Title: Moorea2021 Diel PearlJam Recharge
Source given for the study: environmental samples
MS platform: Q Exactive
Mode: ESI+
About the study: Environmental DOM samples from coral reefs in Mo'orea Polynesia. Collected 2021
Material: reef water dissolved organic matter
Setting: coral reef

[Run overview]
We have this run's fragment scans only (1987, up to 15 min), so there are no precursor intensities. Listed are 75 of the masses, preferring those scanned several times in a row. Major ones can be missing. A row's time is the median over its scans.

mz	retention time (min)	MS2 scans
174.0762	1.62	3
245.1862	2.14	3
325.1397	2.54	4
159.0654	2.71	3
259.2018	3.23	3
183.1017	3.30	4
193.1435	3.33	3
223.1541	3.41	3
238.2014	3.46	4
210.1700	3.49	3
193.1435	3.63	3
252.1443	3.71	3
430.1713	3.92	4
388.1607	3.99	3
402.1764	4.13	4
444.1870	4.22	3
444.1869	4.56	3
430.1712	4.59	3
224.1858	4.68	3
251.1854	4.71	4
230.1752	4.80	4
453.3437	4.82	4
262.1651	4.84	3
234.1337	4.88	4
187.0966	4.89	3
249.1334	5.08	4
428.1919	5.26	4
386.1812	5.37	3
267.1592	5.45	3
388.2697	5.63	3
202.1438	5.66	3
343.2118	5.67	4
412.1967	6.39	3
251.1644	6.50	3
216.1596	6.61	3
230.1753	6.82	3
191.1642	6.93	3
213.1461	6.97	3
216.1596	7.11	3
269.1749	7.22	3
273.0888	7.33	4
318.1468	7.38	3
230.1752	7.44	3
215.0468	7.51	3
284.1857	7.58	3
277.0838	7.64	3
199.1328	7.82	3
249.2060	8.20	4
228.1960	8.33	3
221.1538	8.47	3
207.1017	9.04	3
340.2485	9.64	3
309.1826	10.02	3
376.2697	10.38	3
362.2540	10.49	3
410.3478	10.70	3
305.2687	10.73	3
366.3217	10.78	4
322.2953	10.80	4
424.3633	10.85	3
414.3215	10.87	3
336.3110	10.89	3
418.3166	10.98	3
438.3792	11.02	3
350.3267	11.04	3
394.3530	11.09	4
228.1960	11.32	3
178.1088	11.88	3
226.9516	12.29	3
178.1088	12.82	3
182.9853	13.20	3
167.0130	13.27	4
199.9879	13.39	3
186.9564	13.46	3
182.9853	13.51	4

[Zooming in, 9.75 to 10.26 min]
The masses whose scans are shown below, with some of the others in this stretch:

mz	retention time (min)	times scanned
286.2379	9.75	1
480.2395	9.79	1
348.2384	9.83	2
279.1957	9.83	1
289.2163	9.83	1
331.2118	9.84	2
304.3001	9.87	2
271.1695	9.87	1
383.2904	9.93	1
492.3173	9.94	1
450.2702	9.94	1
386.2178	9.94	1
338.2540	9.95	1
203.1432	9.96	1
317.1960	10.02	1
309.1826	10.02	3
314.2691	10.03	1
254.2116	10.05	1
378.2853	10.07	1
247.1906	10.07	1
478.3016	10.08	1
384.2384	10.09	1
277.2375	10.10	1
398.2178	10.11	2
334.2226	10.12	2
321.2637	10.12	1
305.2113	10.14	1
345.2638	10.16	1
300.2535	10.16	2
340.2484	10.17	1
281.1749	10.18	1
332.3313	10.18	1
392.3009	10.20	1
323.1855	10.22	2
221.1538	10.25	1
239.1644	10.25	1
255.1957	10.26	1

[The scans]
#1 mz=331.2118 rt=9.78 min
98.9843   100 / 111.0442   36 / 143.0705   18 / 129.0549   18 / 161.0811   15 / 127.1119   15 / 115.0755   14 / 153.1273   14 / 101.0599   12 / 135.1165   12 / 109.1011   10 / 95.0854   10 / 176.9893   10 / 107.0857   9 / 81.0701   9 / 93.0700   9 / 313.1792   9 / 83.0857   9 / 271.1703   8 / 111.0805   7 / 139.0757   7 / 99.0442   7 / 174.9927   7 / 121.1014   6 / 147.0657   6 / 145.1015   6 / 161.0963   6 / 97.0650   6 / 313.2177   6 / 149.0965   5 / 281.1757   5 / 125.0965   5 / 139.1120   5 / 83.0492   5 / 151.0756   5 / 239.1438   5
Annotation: C17H31O6+; most likely C17H30O6 as [M+H]+. No structure assigned. (p = 0.92) Class: Fatty Acyls. A better scan would help confirm this.

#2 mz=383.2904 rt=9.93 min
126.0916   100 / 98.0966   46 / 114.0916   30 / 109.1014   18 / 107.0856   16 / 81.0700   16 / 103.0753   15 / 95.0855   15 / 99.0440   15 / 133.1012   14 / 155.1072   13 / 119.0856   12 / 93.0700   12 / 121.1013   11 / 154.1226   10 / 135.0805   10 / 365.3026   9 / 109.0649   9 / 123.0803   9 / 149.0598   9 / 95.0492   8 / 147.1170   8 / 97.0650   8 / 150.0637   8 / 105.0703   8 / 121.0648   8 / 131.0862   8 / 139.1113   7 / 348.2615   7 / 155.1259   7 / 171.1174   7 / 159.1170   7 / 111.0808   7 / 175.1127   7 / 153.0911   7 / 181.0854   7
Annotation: Low-mass fragments fit 126.0916 C7H12NO+, 114.0916 C6H12NO+, 109.1014 C8H13+, 107.0856 C8H11+, 98.0966 C6H12N+. Candidate ion formulas, none certain: C21H39N2O4+ 0.80. Top candidate: [M+H]+ of C21H38N2O4. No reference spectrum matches.

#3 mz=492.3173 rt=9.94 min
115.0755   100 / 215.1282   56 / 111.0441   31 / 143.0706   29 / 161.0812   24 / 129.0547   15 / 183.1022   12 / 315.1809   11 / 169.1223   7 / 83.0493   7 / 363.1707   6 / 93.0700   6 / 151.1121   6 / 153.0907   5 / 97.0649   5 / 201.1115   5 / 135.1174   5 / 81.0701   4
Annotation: Low-mass fragments fit 161.0812 C7H13O4+, 143.0706 C7H11O3+, 129.0547 C6H9O3+, 115.0755 C6H11O2+, 111.0441 C6H7O2+. Candidate ion formulas, none certain: C24H46NO9+ 0.83. Top candidate: [M+NH4]+ of C24H42O9. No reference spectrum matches.

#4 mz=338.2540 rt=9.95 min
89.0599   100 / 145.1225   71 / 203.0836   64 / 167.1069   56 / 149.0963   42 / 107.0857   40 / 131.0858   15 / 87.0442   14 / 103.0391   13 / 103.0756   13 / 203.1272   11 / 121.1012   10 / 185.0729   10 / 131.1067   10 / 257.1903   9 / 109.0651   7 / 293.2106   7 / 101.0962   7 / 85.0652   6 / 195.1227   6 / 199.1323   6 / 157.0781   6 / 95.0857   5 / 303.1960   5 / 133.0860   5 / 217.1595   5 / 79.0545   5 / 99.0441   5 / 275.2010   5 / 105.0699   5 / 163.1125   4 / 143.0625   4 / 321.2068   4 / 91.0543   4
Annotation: C16H36NO6+; most likely C16H32O6 as [M+NH4]+. No structure assigned. (p = 0.81)

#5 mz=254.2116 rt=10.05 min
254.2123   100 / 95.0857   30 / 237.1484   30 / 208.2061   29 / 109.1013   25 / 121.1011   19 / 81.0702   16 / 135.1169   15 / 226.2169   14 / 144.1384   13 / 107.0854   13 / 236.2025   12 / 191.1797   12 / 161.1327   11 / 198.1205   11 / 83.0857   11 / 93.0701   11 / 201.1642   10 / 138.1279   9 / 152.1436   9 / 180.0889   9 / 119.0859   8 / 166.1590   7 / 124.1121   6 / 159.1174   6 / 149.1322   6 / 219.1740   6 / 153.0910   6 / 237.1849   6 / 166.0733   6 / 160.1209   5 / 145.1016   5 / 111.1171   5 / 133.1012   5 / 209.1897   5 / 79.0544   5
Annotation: Ion formula C15H28NO2+; adduct and structure open. (p = 1.00)

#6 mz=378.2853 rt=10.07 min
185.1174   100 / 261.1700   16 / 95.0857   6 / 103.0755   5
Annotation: Tentative composition C19H40NO6+. (p = 0.74)

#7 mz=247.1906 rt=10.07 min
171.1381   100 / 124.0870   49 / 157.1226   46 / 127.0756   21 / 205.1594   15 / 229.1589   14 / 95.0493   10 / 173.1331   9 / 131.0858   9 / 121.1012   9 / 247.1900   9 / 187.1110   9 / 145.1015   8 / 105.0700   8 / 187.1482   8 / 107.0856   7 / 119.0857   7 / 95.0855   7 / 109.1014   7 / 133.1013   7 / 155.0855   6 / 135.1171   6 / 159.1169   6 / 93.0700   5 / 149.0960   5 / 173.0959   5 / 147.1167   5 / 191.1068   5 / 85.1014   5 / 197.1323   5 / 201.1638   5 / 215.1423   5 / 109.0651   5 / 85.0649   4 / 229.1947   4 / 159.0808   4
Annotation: C13H27O4+; most likely C13H26O4 as [M+H]+. No structure assigned. (p = 0.92)

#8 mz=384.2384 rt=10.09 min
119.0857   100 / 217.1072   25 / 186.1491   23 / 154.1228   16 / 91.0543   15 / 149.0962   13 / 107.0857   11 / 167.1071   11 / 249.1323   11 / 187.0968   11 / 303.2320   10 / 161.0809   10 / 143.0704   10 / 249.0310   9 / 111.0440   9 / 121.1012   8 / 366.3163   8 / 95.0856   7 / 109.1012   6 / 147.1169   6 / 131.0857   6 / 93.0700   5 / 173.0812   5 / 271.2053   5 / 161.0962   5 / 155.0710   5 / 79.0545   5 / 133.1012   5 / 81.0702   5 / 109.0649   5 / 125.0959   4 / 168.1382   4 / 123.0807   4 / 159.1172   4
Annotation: Ion formula C20H34NO6+; adduct and structure open. (p = 0.96)

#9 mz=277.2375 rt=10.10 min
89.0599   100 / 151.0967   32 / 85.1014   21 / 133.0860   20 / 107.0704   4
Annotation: Ion formula C15H33O4+; adduct and structure open. (p = 1.00) Class: Organooxygen compounds.

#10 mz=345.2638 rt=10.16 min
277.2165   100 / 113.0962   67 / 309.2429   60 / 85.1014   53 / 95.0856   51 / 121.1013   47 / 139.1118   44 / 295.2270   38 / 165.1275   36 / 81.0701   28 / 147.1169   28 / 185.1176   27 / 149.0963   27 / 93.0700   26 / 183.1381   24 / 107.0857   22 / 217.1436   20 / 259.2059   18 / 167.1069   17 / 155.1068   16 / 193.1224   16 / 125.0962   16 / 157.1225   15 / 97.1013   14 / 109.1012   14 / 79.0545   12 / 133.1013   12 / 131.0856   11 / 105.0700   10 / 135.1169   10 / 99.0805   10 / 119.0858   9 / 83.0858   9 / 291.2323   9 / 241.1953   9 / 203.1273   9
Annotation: Neutral losses: 2 H2O to 309.2429. A weak lead: FA 18:1;O3 methyl ester, C19H36O5, [M+H]+. (p = 0.54)

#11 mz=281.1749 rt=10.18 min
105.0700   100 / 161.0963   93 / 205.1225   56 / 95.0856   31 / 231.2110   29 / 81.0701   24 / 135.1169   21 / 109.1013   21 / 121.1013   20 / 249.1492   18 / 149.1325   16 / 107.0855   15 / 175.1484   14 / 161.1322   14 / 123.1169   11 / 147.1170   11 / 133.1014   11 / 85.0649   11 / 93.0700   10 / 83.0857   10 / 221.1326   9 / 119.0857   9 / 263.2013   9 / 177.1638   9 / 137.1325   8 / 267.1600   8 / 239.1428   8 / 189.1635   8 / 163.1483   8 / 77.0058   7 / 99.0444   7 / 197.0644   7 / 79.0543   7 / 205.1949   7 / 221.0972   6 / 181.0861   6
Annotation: Neutral losses: CH4O to 249.1492, C5H8O4 to 149.1325, C6H10O4 to 135.1169. C16H25O4+; most likely C16H24O4 as [M+H]+. No structure assigned. (p = 0.89)

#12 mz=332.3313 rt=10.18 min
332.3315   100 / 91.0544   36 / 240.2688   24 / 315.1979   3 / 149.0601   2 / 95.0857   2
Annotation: [M]+ of C23H42N: Benzyl-dimethyl-tetradecylammonium, CCCCCCCCCCCCCC[N+](C)(C)Cc1ccccc1, or an isomer much like it. (p = 0.94) Class: Benzene and substituted derivatives.

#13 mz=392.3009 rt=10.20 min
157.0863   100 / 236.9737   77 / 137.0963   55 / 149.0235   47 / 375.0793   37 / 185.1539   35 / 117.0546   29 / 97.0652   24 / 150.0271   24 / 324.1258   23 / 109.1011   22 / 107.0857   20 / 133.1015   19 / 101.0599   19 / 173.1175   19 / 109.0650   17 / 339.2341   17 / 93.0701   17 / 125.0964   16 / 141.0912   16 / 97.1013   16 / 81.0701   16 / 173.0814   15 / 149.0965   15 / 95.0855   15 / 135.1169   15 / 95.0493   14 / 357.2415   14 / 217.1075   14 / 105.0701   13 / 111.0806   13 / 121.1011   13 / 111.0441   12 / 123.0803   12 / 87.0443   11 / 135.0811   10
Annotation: C20H42NO6+; most likely C20H38O6 as [M+NH4]+. No structure assigned. A better scan would help confirm this. (p = 0.87)

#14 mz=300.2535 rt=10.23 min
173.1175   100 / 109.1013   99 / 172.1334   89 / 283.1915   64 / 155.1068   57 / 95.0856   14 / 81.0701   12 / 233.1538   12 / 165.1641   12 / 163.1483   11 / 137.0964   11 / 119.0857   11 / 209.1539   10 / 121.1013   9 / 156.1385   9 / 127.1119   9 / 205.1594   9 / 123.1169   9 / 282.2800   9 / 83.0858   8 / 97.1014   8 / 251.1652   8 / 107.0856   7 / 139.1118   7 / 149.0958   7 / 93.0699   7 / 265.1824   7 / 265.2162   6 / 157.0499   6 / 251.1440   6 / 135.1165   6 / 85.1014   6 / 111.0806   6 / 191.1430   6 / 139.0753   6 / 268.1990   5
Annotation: Ion formula C17H34NO3+; adduct and structure open. (p = 0.97)

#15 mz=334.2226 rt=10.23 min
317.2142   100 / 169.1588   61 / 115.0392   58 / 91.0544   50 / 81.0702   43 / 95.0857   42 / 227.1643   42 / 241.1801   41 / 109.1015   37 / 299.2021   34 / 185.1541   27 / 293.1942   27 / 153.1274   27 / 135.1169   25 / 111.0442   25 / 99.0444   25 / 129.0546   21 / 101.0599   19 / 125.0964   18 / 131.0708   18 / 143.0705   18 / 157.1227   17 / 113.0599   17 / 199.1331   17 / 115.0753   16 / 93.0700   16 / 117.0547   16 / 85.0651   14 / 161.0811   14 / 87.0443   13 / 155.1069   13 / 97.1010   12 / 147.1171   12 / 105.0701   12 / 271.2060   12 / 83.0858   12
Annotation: Tentative composition C16H32NO6+. (p = 0.72)

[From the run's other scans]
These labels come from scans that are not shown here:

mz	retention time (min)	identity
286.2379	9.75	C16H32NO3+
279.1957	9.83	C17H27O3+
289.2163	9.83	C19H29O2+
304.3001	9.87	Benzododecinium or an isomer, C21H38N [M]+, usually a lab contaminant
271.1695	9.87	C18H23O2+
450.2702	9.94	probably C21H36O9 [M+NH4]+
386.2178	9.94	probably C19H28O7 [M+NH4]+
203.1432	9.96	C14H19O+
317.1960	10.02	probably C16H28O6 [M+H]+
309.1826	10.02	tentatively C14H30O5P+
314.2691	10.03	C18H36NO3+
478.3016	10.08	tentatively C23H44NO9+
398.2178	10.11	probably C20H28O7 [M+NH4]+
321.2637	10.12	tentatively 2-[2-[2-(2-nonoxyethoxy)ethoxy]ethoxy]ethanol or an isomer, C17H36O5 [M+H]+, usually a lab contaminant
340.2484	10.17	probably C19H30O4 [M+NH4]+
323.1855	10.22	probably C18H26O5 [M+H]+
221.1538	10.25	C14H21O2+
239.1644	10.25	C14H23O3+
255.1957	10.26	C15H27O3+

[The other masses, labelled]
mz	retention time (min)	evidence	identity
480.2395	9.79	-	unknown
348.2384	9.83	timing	probably [M+NH4]+ of the molecule that gives 331.2118 (C17H30O6)
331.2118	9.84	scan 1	probably C17H30O6 [M+H]+
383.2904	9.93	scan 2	unknown
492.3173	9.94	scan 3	unknown
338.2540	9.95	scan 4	probably C16H32O6 [M+NH4]+
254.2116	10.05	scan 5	C15H28NO2+
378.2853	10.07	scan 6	tentatively C19H40NO6+
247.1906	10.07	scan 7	probably C13H26O4 [M+H]+
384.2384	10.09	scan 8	C20H34NO6+
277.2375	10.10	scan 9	C15H33O4+
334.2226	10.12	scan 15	tentatively C16H32NO6+
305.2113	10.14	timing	probably [M+H-H2O]+ of the molecule that gives 340.2484 (C19H30O4)
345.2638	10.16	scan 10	tentatively FA 18:1;O3 methyl ester, C19H36O5 [M+H]+
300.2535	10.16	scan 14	C17H34NO3+
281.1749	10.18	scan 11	probably C16H24O4 [M+H]+
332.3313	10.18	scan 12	Benzyl-dimethyl-tetradecylammonium or an isomer, C23H42N [M]+, usually a lab contaminant
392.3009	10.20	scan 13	probably C20H38O6 [M+NH4]+

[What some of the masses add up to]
- At 9.84 min, 2 masses probably come from one molecule, C17H30O6: 331.2118 [M+H]+ and 348.2384 [M+NH4]+.
- At 10.17 min, 2 masses probably come from one molecule, C19H30O4: 340.2484 [M+NH4]+ and 305.2113 [M+H-H2O]+.